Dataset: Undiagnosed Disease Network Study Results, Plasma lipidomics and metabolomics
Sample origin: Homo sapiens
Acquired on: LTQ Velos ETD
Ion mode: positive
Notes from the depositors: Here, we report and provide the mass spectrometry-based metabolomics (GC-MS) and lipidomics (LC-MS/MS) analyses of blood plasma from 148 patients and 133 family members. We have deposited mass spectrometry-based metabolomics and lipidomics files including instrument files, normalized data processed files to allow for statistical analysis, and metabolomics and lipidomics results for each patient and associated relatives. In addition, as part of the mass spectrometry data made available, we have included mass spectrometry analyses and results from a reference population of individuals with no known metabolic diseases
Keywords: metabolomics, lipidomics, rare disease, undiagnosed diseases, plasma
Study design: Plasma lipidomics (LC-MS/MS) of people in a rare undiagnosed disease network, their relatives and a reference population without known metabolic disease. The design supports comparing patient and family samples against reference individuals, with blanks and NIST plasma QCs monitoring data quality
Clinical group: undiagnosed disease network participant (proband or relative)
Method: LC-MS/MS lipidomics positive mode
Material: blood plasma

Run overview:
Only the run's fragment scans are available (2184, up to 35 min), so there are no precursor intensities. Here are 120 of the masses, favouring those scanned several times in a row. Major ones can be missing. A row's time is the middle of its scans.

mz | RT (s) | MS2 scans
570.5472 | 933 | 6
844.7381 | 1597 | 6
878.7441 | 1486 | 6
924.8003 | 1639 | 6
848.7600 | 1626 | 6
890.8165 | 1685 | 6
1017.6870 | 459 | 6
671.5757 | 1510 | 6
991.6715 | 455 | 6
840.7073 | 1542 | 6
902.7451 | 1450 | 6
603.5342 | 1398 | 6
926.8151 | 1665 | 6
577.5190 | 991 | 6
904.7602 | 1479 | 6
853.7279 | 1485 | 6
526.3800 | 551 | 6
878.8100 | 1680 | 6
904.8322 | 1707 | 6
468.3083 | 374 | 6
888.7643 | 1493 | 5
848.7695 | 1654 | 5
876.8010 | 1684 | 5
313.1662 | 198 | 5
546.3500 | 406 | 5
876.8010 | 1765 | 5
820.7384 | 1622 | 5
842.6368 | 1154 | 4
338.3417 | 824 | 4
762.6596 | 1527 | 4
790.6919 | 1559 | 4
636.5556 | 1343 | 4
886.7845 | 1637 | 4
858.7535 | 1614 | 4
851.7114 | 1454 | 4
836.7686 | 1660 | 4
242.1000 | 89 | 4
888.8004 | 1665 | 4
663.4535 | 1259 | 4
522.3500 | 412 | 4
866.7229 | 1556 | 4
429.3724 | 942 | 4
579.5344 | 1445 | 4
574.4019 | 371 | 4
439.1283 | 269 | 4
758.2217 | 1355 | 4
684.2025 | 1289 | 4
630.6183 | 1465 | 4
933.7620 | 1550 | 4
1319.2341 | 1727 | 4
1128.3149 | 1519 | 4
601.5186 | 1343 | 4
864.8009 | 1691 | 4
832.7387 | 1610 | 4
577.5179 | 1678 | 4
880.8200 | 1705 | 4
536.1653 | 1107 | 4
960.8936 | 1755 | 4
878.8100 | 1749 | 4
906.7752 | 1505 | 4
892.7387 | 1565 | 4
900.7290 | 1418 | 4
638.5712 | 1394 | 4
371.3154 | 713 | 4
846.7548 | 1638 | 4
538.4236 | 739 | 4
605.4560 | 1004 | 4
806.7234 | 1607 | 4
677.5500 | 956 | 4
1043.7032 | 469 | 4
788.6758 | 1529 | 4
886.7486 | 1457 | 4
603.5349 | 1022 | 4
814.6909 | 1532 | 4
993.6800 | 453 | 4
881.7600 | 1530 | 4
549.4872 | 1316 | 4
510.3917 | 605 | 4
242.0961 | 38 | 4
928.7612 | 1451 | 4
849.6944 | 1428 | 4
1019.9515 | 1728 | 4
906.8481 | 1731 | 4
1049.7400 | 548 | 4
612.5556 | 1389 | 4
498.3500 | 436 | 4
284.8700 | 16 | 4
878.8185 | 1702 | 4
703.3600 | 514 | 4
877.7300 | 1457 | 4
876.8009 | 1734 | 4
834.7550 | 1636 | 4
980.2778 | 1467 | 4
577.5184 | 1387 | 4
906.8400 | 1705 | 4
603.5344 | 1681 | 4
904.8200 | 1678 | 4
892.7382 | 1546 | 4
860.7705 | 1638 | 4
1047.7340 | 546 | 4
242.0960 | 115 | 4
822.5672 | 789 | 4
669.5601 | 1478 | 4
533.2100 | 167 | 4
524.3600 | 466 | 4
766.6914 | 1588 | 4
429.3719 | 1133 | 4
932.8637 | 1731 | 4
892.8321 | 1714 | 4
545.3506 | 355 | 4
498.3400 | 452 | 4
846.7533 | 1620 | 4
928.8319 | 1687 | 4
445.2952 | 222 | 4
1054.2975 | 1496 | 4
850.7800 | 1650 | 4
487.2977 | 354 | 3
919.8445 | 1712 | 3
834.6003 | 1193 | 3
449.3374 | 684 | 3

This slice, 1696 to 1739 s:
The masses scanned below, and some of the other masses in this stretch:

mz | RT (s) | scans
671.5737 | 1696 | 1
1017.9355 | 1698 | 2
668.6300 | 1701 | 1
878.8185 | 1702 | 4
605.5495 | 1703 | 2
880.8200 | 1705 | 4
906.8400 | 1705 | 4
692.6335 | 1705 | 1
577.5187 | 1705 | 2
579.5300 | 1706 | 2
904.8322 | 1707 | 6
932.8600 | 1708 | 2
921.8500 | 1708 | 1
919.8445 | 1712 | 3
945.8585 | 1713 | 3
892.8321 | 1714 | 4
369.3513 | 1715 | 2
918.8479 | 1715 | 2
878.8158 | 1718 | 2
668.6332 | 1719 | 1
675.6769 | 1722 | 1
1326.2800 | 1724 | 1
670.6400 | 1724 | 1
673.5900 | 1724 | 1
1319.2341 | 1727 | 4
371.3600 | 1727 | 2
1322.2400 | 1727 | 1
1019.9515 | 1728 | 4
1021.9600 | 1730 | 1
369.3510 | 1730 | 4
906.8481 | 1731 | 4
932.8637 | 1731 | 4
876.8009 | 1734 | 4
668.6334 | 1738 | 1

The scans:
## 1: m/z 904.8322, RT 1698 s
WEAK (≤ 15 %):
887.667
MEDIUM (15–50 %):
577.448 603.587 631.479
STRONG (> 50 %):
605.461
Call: Best ion formula, uncertain: C57H110NO6+. This scan alone may not settle the call. Much of the strong signal is not assigned to this ion.

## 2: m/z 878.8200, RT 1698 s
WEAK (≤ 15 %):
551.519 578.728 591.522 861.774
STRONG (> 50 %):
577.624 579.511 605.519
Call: Composition C55H108NO6+; not identified further. This scan alone may not settle the call. Much of the strong signal is not assigned to this ion.

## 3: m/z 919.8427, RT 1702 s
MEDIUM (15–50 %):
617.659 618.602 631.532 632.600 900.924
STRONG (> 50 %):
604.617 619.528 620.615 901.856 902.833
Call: Best ion formula, uncertain: C57H111N2O6+. This ion alone may not settle the call.

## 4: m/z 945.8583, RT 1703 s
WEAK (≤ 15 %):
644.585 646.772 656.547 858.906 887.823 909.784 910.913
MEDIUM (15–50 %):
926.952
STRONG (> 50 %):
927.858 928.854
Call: Best ion formula, uncertain: C59H113N2O6+. This ion alone may not settle the call.

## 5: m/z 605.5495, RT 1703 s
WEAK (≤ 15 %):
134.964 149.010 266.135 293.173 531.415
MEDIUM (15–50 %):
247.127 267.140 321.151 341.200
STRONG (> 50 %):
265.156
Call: Composition C39H73O4+; not identified further. This scan alone may not settle the call.

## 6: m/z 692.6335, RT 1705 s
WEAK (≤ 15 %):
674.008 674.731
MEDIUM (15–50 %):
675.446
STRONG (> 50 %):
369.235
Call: Best ion formula, uncertain: C47H82NO2+. This scan alone may not settle the call. Much of the strong signal is not assigned to this ion.

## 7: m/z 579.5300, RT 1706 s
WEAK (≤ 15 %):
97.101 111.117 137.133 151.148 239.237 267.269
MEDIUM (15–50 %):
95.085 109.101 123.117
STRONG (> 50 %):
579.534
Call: Fragments with one fitting formula: 151.148 C11H19+, 137.133 C10H17+, 123.117 C9H15+, 111.117 C8H15+, 109.101 C8H13+, 97.101 C7H13+, 95.085 C7H11+.

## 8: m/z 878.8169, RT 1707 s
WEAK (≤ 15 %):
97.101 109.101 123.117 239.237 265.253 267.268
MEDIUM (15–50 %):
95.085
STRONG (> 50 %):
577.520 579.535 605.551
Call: [M+NH4]+ of TG 52:1, C55H104O6 (rule-based lipid annotation).
Annotated peaks:
605.551 C39H73O4+
579.535 C37H71O4+
577.520 C37H69O4+
267.268 C18H35O+
265.253 C18H33O+
239.237 C16H31O+
123.117 C9H15+
109.101 C8H13+
97.101 C7H13+
95.085 C7H11+

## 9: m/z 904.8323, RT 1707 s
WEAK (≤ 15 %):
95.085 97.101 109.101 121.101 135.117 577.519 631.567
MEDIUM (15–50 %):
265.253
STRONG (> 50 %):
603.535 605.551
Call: [M+NH4]+ of TG 54:2, C57H106O6 (rule-based lipid annotation).
Annotated peaks:
631.567 C41H75O4+
605.551 C39H73O4+
603.535 C39H71O4+
577.519 C37H69O4+
265.253 C18H33O+
135.117 C10H15+
121.101 C9H13+
109.101 C8H13+
97.101 C7H13+
95.085 C7H11+

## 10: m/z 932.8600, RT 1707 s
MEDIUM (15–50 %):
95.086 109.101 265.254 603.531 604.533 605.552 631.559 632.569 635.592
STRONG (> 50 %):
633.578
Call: [M+NH4]+ of TG 56:2, C59H110O6 (rule-based lipid annotation).
Annotated peaks:
605.552 C39H73O4+
265.254 C18H33O+
109.101 C8H13+
95.086 C7H11+

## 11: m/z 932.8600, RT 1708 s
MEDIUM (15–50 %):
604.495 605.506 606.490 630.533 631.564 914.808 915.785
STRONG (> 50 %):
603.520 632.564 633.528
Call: Composition C59H114NO6+; not identified further. This scan alone may not settle the call.

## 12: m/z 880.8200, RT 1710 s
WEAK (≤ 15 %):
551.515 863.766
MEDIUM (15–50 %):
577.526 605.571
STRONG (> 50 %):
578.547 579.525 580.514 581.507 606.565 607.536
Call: Best ion formula, uncertain: C55H108NO6+. The selected precursor is its M+2 isotope peak.

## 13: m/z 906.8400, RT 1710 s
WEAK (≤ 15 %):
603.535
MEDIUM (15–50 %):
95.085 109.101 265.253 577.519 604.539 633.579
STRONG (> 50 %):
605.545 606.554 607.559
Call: Best ion formula, uncertain: C57H110NO6+. The selected precursor is its M+2 isotope peak.

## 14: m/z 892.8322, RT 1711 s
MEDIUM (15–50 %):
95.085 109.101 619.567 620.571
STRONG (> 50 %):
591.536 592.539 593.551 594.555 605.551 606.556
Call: Level 3: TG 53:1 | C56H106O6 | [M+NH4]+.
Annotated peaks:
619.567 C40H75O4+
605.551 C39H73O4+
593.551 C38H73O4+
591.536 C38H71O4+
109.101 C8H13+
95.085 C7H11+

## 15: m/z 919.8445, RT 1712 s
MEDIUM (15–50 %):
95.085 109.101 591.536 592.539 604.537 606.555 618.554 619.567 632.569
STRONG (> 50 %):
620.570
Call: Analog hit: TG 53:2 | [M+NH4]+ | delta +29.0265 | +CH3N. That gives C57H107NO6 ([M+NH4]+). Treat the relationship as a lead only.
Annotated peaks:
619.567 C40H75O4+
591.536 C38H71O4+
109.101 C8H13+
95.085 C7H11+

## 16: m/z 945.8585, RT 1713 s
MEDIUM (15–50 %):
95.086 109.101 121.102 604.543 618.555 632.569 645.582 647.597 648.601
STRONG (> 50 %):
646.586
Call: Best ion formula, uncertain: C59H113N2O6+. This ion alone may not settle the call.
Annotated peaks:
647.597 C42H79O4+
645.582 C42H77O4+
604.543 C39H72O4+•
121.102 C9H13+
109.101 C8H13+
95.086 C7H11+

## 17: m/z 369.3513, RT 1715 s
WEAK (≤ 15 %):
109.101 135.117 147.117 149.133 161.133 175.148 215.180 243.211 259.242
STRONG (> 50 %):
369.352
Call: Composition C27H45+; not identified further. Likely class: Steroids and steroid derivatives.
Annotated peaks:
369.352 precursor
259.242 C19H31+ (C8H14 lost)
243.211 C18H27+ (C9H18 lost)
215.180 C16H23+ (C11H22 lost)
175.148 C13H19+ (C14H26 lost)
161.133 C12H17+
149.133 C11H17+
147.117 C11H15+
135.117 C10H15+
109.101 C8H13+

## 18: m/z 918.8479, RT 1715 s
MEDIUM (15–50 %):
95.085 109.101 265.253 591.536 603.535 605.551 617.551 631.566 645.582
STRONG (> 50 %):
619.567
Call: triacylglycerol; TG 55:2; C58H108O6; [M+NH4]+.
Annotated peaks:
645.582 C42H77O4+
631.566 C41H75O4+
619.567 C40H75O4+
617.551 C40H73O4+
605.551 C39H73O4+
603.535 C39H71O4+
591.536 C38H71O4+
265.253 C18H33O+
109.101 C8H13+
95.085 C7H11+

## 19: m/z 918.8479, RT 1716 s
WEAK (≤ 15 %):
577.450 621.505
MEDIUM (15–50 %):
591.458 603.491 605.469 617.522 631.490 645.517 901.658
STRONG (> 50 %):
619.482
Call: Best ion formula, uncertain: C58H112NO6+. Much of the strong signal is not assigned to this ion.

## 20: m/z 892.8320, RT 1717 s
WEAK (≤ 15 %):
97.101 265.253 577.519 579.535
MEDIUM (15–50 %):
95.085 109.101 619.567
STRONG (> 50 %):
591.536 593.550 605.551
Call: Level 3: TG 53:1 | C56H106O6 | [M+NH4]+. Sum composition; the individual chains are not resolved.
Annotated peaks:
619.567 C40H75O4+
605.551 C39H73O4+
593.550 C38H73O4+
591.536 C38H71O4+
579.535 C37H71O4+
577.519 C37H69O4+
265.253 C18H33O+
109.101 C8H13+
97.101 C7H13+
95.085 C7H11+

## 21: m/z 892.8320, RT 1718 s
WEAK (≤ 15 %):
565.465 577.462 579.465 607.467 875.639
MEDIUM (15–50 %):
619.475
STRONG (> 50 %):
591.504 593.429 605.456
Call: Best ion formula, uncertain: C56H110NO6+. Much of the strong signal is not assigned to this ion.

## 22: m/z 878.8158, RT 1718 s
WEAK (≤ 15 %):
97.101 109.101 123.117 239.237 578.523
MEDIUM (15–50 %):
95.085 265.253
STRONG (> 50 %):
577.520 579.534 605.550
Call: Lipid: TG 52:1 (C55H104O6, [M+NH4]+).
Annotated peaks:
605.550 C39H73O4+
579.534 C37H71O4+
577.520 C37H69O4+
265.253 C18H33O+
239.237 C16H31O+
123.117 C9H15+
109.101 C8H13+
97.101 C7H13+
95.085 C7H11+

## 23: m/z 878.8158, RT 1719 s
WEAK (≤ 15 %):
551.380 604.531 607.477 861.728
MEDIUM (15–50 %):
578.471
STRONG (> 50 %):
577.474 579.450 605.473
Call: Best ion formula, uncertain: C55H108NO6+. Much of the strong signal is not assigned to this ion.

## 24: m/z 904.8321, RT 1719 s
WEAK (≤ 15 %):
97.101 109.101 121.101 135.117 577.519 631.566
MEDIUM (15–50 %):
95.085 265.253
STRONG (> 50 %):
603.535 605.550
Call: Level 3: TG 54:2 | C57H106O6 | [M+NH4]+.
Annotated peaks:
631.566 C41H75O4+
605.550 C39H73O4+
603.535 C39H71O4+
577.519 C37H69O4+
265.253 C18H33O+
135.117 C10H15+
121.101 C9H13+
109.101 C8H13+
97.101 C7H13+
95.085 C7H11+

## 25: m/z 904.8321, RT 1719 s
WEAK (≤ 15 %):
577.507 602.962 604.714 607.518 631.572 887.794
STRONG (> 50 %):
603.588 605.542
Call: Composition C57H110NO6+; not identified further. This scan alone may not settle the call.

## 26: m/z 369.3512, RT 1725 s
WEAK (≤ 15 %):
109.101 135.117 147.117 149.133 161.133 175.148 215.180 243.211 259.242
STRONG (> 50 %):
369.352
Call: Composition C27H45+; not identified further. Likely class: Steroids and steroid derivatives.
Annotated peaks:
369.352 precursor
259.242 C19H31+ (C8H14 lost)
243.211 C18H27+ (C9H18 lost)
215.180 C16H23+ (C11H22 lost)
175.148 C13H19+ (C14H26 lost)
161.133 C12H17+
149.133 C11H17+
147.117 C11H15+
135.117 C10H15+
109.101 C8H13+

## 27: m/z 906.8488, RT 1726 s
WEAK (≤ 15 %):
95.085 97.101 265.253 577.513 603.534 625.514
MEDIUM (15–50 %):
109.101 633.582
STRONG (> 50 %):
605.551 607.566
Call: Level 3: TG 54:1 | C57H108O6 | [M+NH4]+.
Annotated peaks:
633.582 C41H77O4+
607.566 C39H75O4+
605.551 C39H73O4+
265.253 C18H33O+
109.101 C8H13+
97.101 C7H13+
95.085 C7H11+

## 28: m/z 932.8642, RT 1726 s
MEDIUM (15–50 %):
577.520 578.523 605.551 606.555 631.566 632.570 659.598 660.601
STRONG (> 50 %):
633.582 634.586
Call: Lipid: TG 56:2 (C59H110O6, [M+NH4]+).
Annotated peaks:
659.598 C43H79O4+
633.582 C41H77O4+
631.566 C41H75O4+
605.551 C39H73O4+
577.520 C37H69O4+

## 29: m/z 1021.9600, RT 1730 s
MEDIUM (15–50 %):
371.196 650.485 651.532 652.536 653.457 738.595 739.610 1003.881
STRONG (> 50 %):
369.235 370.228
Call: Best ion formula, uncertain: C72H123O2+. The selected precursor is its M+2 isotope peak.

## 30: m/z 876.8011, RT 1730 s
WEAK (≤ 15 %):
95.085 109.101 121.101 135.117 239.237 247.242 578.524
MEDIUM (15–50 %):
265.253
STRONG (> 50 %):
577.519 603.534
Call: Lipid: TG 52:2 (C55H102O6, [M+NH4]+).
Annotated peaks:
603.534 C39H71O4+
577.519 C37H69O4+
265.253 C18H33O+
247.242 C18H31+
239.237 C16H31O+
135.117 C10H15+
121.101 C9H13+
109.101 C8H13+
95.085 C7H11+

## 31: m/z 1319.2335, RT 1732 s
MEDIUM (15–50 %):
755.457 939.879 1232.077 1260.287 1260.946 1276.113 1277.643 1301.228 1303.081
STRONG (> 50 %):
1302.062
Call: Best ion formula, uncertain: C90H160NO4+. This ion alone may not settle the call.

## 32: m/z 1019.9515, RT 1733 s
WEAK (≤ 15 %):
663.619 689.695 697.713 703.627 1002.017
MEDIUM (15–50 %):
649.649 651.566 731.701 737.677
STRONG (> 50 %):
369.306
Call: Best ion formula, uncertain: C72H123O2+. This scan alone may not settle the call. Much of the strong signal is not assigned to this ion.

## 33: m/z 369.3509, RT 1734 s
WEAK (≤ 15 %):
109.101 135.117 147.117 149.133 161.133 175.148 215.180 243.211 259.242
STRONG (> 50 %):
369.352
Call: Composition C27H45+; not identified further. Possibly formed in the source.
Annotated peaks:
369.352 precursor
259.242 C19H31+ (C8H14 lost)
243.211 C18H27+ (C9H18 lost)
215.180 C16H23+ (C11H22 lost)
175.148 C13H19+ (C14H26 lost)
161.133 C12H17+
149.133 C11H17+
147.117 C11H15+
135.117 C10H15+
109.101 C8H13+

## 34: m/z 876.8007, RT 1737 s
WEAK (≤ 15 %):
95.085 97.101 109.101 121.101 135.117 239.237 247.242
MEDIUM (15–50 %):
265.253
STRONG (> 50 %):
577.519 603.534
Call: [M+NH4]+ of TG 52:2, C55H102O6 (rule-based lipid annotation).
Annotated peaks:
603.534 C39H71O4+
577.519 C37H69O4+
265.253 C18H33O+
247.242 C18H31+
239.237 C16H31O+
135.117 C10H15+
121.101 C9H13+
109.101 C8H13+
97.101 C7H13+
95.085 C7H11+

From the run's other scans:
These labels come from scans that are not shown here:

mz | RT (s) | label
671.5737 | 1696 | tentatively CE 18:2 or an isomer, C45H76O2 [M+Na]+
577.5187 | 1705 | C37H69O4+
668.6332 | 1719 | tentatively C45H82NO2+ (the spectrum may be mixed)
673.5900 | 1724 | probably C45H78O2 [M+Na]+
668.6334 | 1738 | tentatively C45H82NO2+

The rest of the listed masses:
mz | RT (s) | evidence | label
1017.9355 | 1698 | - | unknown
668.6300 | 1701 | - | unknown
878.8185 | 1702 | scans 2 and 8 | TG 52:1, C55H104O6 [M+NH4]+
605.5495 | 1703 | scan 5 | probably C39H73O4+
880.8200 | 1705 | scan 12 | perhaps an isotope peak of C55H108NO6+
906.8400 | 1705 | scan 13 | perhaps an isotope peak of C57H110NO6+
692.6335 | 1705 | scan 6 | tentatively C47H82NO2+ (the spectrum may be mixed)
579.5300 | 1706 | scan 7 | unknown
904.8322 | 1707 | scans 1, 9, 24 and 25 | TG 54:2, C57H106O6 [M+NH4]+
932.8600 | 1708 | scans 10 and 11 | TG 56:2, C59H110O6 [M+NH4]+
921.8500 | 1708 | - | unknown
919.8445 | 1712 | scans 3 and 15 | probably C57H107NO6 [M+NH4]+
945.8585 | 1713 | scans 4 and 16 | tentatively C59H113N2O6+
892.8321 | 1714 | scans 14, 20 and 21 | TG 53:1, C56H106O6 [M+NH4]+
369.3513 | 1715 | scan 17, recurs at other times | C27H45+ (perhaps background, or a peak's tail)
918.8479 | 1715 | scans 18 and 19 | TG 55:2, C58H108O6 [M+NH4]+
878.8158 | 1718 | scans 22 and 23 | TG 52:1, C55H104O6 [M+NH4]+
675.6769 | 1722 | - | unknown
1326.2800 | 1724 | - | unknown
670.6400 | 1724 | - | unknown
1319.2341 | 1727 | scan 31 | tentatively C90H160NO4+
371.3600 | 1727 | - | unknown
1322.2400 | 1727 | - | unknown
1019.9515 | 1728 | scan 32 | tentatively C72H123O2+ (the spectrum may be mixed)
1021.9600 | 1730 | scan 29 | perhaps an isotope peak of C72H123O2+
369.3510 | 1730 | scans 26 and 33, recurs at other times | C27H45+ (perhaps background, or a peak's tail)
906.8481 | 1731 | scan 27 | TG 54:1, C57H108O6 [M+NH4]+
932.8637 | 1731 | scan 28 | TG 56:2, C59H110O6 [M+NH4]+
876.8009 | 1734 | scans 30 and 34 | TG 52:2, C55H102O6 [M+NH4]+